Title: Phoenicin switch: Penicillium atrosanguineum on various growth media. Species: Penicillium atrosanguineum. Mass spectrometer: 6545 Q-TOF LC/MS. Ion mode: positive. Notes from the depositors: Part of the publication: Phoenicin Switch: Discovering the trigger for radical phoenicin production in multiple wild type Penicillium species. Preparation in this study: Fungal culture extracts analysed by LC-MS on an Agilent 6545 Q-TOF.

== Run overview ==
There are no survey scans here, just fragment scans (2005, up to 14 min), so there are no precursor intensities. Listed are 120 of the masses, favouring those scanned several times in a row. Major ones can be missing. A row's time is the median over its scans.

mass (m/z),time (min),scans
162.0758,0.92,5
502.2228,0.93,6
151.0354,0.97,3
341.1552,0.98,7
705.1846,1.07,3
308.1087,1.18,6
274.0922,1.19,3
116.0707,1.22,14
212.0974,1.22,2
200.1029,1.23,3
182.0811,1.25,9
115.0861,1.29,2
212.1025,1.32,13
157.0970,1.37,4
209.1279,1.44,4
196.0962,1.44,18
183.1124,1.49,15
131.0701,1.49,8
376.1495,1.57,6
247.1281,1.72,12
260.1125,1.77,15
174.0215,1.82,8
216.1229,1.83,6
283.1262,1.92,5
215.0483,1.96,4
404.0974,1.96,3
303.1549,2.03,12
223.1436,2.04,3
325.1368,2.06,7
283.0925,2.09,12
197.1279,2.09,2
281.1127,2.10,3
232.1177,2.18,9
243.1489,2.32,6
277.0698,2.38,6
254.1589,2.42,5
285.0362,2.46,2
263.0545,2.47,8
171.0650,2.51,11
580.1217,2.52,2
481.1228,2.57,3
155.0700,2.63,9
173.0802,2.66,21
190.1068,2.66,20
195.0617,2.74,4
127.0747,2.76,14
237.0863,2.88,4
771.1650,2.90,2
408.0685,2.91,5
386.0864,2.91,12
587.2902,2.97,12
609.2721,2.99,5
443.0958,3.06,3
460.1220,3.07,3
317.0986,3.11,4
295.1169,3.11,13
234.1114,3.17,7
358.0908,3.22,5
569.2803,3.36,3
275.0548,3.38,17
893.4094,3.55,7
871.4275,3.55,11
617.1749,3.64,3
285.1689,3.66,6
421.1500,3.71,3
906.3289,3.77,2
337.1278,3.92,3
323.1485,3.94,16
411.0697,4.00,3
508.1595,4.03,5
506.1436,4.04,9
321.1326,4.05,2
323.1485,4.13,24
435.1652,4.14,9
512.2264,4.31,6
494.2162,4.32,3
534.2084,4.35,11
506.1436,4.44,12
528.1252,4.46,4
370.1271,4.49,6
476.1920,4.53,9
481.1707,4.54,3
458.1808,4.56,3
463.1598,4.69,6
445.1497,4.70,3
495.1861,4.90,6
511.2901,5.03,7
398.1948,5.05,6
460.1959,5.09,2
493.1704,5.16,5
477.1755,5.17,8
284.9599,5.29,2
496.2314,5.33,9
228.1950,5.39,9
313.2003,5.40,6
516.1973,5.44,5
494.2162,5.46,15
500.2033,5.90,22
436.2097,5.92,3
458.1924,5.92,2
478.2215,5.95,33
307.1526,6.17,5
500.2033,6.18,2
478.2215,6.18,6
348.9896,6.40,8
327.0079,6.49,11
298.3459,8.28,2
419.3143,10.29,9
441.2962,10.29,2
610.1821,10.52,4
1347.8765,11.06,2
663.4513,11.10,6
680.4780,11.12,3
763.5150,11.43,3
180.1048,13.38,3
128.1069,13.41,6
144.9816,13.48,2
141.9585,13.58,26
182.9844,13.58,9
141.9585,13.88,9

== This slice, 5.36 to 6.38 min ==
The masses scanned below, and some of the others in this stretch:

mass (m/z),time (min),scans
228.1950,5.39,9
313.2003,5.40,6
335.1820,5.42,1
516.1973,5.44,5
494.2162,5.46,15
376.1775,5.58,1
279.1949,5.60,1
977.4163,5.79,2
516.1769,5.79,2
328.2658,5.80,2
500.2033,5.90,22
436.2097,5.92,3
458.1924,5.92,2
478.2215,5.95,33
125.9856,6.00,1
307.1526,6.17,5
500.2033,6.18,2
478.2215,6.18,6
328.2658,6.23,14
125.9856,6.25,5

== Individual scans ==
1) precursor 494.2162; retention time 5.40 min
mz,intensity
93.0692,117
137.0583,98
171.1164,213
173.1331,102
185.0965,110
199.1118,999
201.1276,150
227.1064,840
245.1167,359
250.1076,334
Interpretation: Ion formula C28H32NO7+; adduct and structure open.
Peaks:
- 250.1076 = C13H16NO4+
- 245.1167 = C15H17O3+
- 227.1064 = C15H15O2+
- 201.1276 = C14H17O+
- 199.1118 = C14H15O+
- 185.0965 = C13H13O+
- 173.1331 = C13H17+
- 171.1164 = C13H15+
- 93.0692 = C7H9+

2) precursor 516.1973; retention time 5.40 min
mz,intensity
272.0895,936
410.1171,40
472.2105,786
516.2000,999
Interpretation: Likely formula C28H31NO7 ([M+Na]+, ion C28H31NNaO7+).
Peaks:
- 516.2000 = C28H31NNaO7+ precursor
- 272.0895 = C13H15NNaO4+

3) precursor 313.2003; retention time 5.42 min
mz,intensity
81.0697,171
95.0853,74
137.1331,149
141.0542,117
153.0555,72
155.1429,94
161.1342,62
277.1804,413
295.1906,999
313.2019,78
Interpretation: Likely formula C17H28O5 ([M+H]+, ion C17H29O5+).
Candidates for C17H28O5 [M+H]+, with the chance of each:
- CCCCCCCC(O)CC(O)Cc1cc(O)c(C)c(=O)o1, p=0.18
- other, p=0.82
Peaks:
- 313.2019 = C17H29O5+ precursor
- 295.1906 = C17H27O4+ (H2O lost)
- 277.1804 = C17H25O3+ (2 H2O lost)
- 155.1429 = C10H19O+
- 141.0542 = C7H9O3+
- 137.1331 = C10H17+
- 95.0853 = C7H11+
- 81.0697 = C6H9+

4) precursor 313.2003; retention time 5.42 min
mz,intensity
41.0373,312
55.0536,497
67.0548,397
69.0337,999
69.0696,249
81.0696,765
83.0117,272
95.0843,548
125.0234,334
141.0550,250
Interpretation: Likely formula C17H28O5 ([M+H]+, ion C17H29O5+).
Peaks:
- 141.0550 = C7H9O3+
- 125.0234 = C6H5O3+
- 83.0117 = C4H3O2+
- 81.0696 = C6H9+
- 69.0696 = C5H9+
- 69.0337 = C4H5O+
- 67.0548 = C5H7+
- 55.0536 = C4H7+

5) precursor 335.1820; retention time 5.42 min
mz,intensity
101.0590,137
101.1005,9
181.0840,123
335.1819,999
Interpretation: Appears at about the same time as scan 3, and the two masses fit one molecule, C17H28O5, as [M+H]+ there and [M+Na]+ here. The ion is then C17H28NaO5+.
Peaks:
- 335.1819 = C17H28NaO5+ precursor
- 181.0840 = C8H14NaO3+
- 101.0590 = C5H9O2+

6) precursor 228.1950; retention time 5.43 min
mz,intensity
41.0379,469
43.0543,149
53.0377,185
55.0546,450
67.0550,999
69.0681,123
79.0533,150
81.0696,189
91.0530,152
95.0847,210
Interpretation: Ion formula C13H26NO2+; adduct and structure open.
Peaks:
- 95.0847 = C7H11+
- 81.0696 = C6H9+
- 79.0533 = C6H7+
- 67.0550 = C5H7+
- 55.0546 = C4H7+
- 53.0377 = C4H5+
- 43.0543 = C3H7+
- 41.0379 = C3H5+

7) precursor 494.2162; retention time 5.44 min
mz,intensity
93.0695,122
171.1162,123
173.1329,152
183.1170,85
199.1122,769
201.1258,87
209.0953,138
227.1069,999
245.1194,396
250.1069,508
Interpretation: Elutes with scan 2, and together they fit one molecule, C28H31NO7, as [M+Na]+ there and [M+H]+ here. That would make the ion C28H32NO7+.
Peaks:
- 250.1069 = C13H16NO4+
- 245.1194 = C18H15N+•
- 227.1069 = C15H15O2+
- 209.0953 = C15H13O+
- 199.1122 = C14H15O+
- 183.1170 = C14H15+
- 173.1329 = C13H17+
- 171.1162 = C13H15+
- 93.0695 = C7H9+

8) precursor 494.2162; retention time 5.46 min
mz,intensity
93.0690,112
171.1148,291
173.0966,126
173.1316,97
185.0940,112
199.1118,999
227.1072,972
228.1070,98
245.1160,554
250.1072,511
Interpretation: Elutes with scan 2, and the two masses fit one molecule, C28H31NO7, as [M+Na]+ there and [M+H]+ here. That would make the ion C28H32NO7+.
Peaks:
- 250.1072 = C13H16NO4+
- 245.1160 = C15H17O3+
- 228.1070 = C7H18NO7+
- 227.1072 = C15H15O2+
- 199.1118 = C14H15O+
- 173.1316 = C13H17+
- 173.0966 = C12H13O+
- 93.0690 = C7H9+

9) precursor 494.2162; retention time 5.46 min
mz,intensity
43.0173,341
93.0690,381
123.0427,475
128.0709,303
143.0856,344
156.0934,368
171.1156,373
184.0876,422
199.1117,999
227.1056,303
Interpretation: Comes out with scan 2, and the two masses fit one molecule, C28H31NO7, as [M+Na]+ there and [M+H]+ here. So this ion is probably C28H32NO7+.
Peaks:
- 227.1056 = C15H15O2+
- 199.1117 = C14H15O+
- 184.0876 = C13H12O+•
- 171.1156 = C13H15+
- 156.0934 = C12H12+•
- 143.0856 = C11H11+
- 128.0709 = C6H10NO2+
- 93.0690 = C7H9+
- 43.0173 = C2H3O+

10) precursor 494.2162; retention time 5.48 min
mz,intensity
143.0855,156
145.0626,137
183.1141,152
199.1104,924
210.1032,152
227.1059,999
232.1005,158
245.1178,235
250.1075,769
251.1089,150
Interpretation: Elutes with scan 2, and the two masses fit one molecule, C28H31NO7, as [M+Na]+ there and [M+H]+ here. So this ion is probably C28H32NO7+.
Peaks:
- 250.1075 = C13H16NO4+
- 227.1059 = C15H15O2+
- 210.1032 = C15H14O+•
- 199.1104 = C14H15O+
- 143.0855 = C11H11+

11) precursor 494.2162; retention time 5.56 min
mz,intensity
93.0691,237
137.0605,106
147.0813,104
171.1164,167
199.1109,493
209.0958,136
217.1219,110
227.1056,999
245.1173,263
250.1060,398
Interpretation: Appears at about the same time as scan 2, and together they fit one molecule, C28H31NO7, as [M+Na]+ there and [M+H]+ here. That would make the ion C28H32NO7+.
Peaks:
- 250.1060 = C13H16NO4+
- 245.1173 = C15H17O3+
- 227.1056 = C15H15O2+
- 217.1219 = C14H17O2+
- 209.0958 = C15H13O+
- 199.1109 = C14H15O+
- 171.1164 = C13H15+
- 93.0691 = C7H9+

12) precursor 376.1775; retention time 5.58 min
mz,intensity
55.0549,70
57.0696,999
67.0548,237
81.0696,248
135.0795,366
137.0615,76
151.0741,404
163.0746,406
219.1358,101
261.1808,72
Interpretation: Low-mass fragments fit 81.0696 C6H9+, 57.0696 C4H9+.

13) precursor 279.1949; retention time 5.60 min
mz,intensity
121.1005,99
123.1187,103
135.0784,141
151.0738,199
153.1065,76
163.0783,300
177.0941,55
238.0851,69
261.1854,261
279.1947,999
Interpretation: Ion formula C17H27O3+; adduct and structure open. This scan alone may not settle the call.

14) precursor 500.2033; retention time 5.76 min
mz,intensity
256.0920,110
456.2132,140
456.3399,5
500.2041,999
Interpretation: Best ion formula, uncertain: C28H31NNaO6+. Another ion of the same compound would help confirm this.
Peaks:
- 500.2041 = C28H31NNaO6+ precursor
- 456.2132 = C27H31NNaO4+ (CO2 lost)

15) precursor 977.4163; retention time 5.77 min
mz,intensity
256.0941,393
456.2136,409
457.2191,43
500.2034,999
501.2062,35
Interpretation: Best ion formula, uncertain: C56H62N2NaO12+.
Peaks:
- 500.2034 = C28H31NNaO6+
- 456.2136 = C27H31NNaO4+
- 256.0941 = C13H15NNaO3+

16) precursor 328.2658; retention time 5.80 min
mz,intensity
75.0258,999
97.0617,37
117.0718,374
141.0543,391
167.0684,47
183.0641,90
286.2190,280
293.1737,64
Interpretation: Losses from the precursor: C3H6 to 286.2190.

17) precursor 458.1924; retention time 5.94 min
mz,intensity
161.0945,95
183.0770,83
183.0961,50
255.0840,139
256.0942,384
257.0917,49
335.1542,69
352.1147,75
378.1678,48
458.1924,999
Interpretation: Ion formula C26H29NNaO5+; adduct and structure open. Another ion of the same compound would help confirm this.
Peaks:
- 458.1924 = C26H29NNaO5+ precursor
- 378.1678 = C21H25NNaO4+ (C5H4O lost)
- 352.1147 = C18H19NNaO5+
- 256.0942 = C13H15NNaO3+
- 183.0770 = C11H12NaO+

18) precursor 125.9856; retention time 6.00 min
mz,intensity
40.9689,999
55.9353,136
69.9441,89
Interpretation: Reads as inorganic or metal-containing ion. This scan alone may not settle the call.

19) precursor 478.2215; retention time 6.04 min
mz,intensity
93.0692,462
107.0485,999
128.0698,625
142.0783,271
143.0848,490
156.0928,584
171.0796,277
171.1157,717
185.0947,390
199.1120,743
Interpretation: Best ion formula, uncertain: C28H32NO6+. This scan alone may not settle the call.
Peaks:
- 199.1120 = C14H15O+
- 171.1157 = C13H15+
- 171.0796 = C12H11O+
- 156.0928 = C12H12+•
- 143.0848 = C11H11+
- 142.0783 = C11H10+•
- 128.0698 = C6H10NO2+
- 107.0485 = C7H7O+
- 93.0692 = C7H9+

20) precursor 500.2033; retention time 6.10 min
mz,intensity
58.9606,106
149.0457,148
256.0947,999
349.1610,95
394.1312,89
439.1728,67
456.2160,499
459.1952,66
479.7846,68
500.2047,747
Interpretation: Best ion formula, uncertain: C28H31NNaO6+. Another ion of the same compound would help confirm this.
Peaks:
- 500.2047 = C28H31NNaO6+ precursor
- 256.0947 = C13H15NNaO3+

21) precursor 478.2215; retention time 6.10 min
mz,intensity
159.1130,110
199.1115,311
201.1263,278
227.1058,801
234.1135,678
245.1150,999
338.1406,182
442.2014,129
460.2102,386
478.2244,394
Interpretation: Best ion formula, uncertain: C28H32NO6+. This scan alone may not settle the call.

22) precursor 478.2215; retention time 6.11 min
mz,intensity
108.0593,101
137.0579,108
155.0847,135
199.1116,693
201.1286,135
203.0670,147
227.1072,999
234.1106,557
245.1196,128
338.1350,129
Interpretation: Best ion formula, uncertain: C28H32NO6+.
Peaks:
- 245.1196 = C18H15N+•
- 227.1072 = C15H15O2+
- 199.1116 = C14H15O+
- 155.0847 = C12H11+

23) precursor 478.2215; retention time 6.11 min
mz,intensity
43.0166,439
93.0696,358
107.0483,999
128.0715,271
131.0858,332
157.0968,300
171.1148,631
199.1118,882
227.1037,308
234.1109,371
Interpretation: Best ion formula, uncertain: C28H32NO6+. This scan alone may not settle the call.
Peaks:
- 199.1118 = C14H15O+
- 131.0858 = C10H11+
- 107.0483 = C7H7O+
- 93.0696 = C7H9+

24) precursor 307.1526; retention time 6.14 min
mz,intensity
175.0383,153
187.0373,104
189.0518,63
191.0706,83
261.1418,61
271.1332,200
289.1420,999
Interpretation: Likely formula C17H22O5 ([M+H]+, ion C17H23O5+).
Peaks:
- 289.1420 = C17H21O4+ (H2O lost)
- 271.1332 = C17H19O3+ (2 H2O lost)
- 191.0706 = C11H11O3+
- 175.0383 = C10H7O3+

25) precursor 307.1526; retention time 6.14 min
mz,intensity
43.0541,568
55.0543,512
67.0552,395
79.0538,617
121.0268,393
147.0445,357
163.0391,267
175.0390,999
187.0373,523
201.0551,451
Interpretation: Ion formula C17H23O5+; adduct and structure open.
Peaks:
- 175.0390 = C10H7O3+
- 163.0391 = C9H7O3+
- 147.0445 = C9H7O2+
- 79.0538 = C6H7+
- 55.0543 = C4H7+
- 43.0541 = C3H7+

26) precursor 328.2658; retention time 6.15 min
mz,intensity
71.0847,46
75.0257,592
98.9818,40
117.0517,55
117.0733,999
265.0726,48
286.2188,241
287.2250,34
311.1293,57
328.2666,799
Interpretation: Losses from the precursor: C3H6 to 286.2188. Tentative formulas, best first: C19H38NOS+ 0.23.

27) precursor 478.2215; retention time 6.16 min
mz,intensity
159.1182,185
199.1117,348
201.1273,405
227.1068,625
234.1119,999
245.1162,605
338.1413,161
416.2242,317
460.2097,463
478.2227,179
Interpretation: Likely formula C28H31NO6 ([M+H]+, ion C28H32NO6+).
Peaks:
- 478.2227 = C28H32NO6+ precursor
- 245.1162 = C15H17O3+
- 234.1119 = C13H16NO3+
- 227.1068 = C15H15O2+
- 201.1273 = C14H17O+
- 199.1117 = C14H15O+

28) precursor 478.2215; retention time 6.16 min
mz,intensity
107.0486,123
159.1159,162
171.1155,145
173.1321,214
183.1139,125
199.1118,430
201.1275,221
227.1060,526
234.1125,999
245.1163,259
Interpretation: Likely formula C28H31NO6 ([M+H]+, ion C28H32NO6+).
Peaks:
- 245.1163 = C15H17O3+
- 234.1125 = C13H16NO3+
- 227.1060 = C15H15O2+
- 201.1275 = C14H17O+
- 199.1118 = C14H15O+
- 173.1321 = C13H17+
- 159.1159 = C12H15+
- 107.0486 = C7H7O+

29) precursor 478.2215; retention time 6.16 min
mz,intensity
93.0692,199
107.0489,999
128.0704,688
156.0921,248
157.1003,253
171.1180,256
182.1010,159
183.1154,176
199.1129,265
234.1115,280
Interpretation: Best ion formula, uncertain: C28H32NO6+. This scan alone may not settle the call.
Peaks:
- 234.1115 = C13H16NO3+
- 182.1010 = C6H16NO5+
- 157.1003 = C12H13+
- 156.0921 = C12H12+•
- 128.0704 = C6H10NO2+
- 107.0489 = C7H7O+
- 93.0692 = C7H9+

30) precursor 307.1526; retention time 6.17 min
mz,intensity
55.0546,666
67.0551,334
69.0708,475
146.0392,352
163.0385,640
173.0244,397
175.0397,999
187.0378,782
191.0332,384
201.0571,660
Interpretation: Ion formula C17H23O5+; adduct and structure open. This scan alone may not settle the call.
Peaks:
- 191.0332 = C10H7O4+
- 175.0397 = C10H7O3+
- 163.0385 = C9H7O3+
- 67.0551 = C5H7+
- 55.0546 = C4H7+

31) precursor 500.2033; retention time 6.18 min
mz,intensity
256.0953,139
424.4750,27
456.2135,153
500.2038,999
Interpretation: Elutes with scan 27, and together they fit one molecule, C28H31NO6, as [M+H]+ there and [M+Na]+ here. The ion is then C28H31NNaO6+.

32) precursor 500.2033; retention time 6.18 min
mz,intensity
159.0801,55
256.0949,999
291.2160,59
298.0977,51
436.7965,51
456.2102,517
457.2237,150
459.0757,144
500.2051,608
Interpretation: Elutes with scan 27, and together they fit one molecule, C28H31NO6, as [M+H]+ there and [M+Na]+ here. That would make the ion C28H31NNaO6+.
Peaks:
- 500.2051 = C28H31NNaO6+ precursor
- 256.0949 = C13H15NNaO3+
- 159.0801 = C11H11O+

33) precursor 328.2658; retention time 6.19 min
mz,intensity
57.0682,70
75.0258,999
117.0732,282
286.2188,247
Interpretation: Losses from the precursor: C3H6 to 286.2188. Tentative formulas, best first: C19H38NOS+ 0.37.

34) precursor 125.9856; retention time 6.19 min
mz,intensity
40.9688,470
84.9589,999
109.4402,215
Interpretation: Reads as inorganic or metal-containing ion.

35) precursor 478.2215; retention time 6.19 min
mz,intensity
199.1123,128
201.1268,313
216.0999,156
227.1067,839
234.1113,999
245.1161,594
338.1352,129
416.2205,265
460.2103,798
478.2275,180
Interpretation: Likely formula C28H31NO6 ([M+H]+, ion C28H32NO6+).
Peaks:
- 460.2103 = C28H30NO5+ (H2O lost)
- 416.2205 = C27H30NO3+ (CH2O3 lost)
- 245.1161 = C15H17O3+
- 234.1113 = C13H16NO3+
- 227.1067 = C15H15O2+
- 201.1268 = C14H17O+
- 199.1123 = C14H15O+

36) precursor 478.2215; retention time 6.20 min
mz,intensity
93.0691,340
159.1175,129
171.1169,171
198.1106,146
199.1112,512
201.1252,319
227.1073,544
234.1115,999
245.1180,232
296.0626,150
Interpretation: Best ion formula, uncertain: C28H32NO6+.
Peaks:
- 234.1115 = C13H16NO3+
- 227.1073 = C15H15O2+
- 199.1112 = C14H15O+
- 171.1169 = C13H15+
- 159.1175 = C12H15+
- 93.0691 = C7H9+

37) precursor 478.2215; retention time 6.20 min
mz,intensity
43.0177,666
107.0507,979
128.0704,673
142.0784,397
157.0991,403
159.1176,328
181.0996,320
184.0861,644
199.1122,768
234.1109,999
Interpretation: Best ion formula, uncertain: C28H32NO6+. This scan alone may not settle the call.

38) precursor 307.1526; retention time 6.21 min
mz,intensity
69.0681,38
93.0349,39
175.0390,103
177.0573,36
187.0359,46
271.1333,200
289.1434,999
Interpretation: Likely formula C17H22O5 ([M+H]+, ion C17H23O5+).
Peaks:
- 289.1434 = C17H21O4+ (H2O lost)
- 271.1333 = C17H19O3+ (2 H2O lost)
- 175.0390 = C10H7O3+

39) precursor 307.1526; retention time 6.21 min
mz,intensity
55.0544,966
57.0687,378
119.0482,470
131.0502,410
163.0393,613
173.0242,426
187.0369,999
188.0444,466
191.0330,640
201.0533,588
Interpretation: Ion formula C17H23O5+; adduct and structure open. This scan alone may not settle the call.

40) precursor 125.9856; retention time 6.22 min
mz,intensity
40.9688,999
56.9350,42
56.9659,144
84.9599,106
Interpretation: Reads as inorganic or metal-containing ion.

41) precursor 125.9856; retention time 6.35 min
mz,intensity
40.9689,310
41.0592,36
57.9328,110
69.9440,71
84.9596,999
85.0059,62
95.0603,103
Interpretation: Reads as inorganic or metal-containing ion. This scan alone may not settle the call.

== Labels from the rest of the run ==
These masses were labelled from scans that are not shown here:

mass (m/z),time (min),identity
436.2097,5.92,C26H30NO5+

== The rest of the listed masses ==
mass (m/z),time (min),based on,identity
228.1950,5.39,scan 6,C13H26NO2+
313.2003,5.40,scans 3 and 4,probably C17H28O5 [M+H]+
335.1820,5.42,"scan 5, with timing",probably [M+Na]+ of the molecule that gives 313.2003 (C17H28O5)
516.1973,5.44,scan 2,probably C28H31NO7 [M+Na]+
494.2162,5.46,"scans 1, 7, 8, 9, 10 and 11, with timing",probably [M+H]+ of the molecule that gives 516.1973 (C28H31NO7)
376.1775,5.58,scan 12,not assigned
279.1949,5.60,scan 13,probably C17H27O3+
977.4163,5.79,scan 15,tentatively C56H62N2NaO12+
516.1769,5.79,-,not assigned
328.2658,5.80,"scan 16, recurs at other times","not assigned (perhaps background, or a peak's tail)"
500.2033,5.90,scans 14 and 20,tentatively C28H31NNaO6+
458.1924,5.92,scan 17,probably C26H29NNaO5+
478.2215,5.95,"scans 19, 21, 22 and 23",tentatively C28H32NO6+
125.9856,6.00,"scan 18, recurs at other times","probably an inorganic or metal-containing ion (perhaps background, or a peak's tail)"
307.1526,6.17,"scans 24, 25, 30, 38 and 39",probably C17H22O5 [M+H]+
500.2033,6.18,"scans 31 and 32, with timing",probably [M+Na]+ of the molecule that gives 478.2215 (C28H31NO6)
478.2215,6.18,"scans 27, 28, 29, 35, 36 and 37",probably C28H31NO6 [M+H]+
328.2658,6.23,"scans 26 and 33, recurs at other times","not assigned (perhaps background, or a peak's tail)"
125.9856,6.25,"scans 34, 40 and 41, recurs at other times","probably an inorganic or metal-containing ion (perhaps background, or a peak's tail)"

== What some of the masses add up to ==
- At 5.40 min, 2 masses probably come from one molecule, C17H28O5: 313.2003 [M+H]+ and 335.1820 [M+Na]+.
- At 5.44 min, 2 masses probably come from one molecule, C28H31NO7: 516.1973 [M+Na]+ and 494.2162 [M+H]+.
- At 6.18 min, 2 masses probably come from one molecule, C28H31NO6: 478.2215 [M+H]+ and 500.2033 [M+Na]+.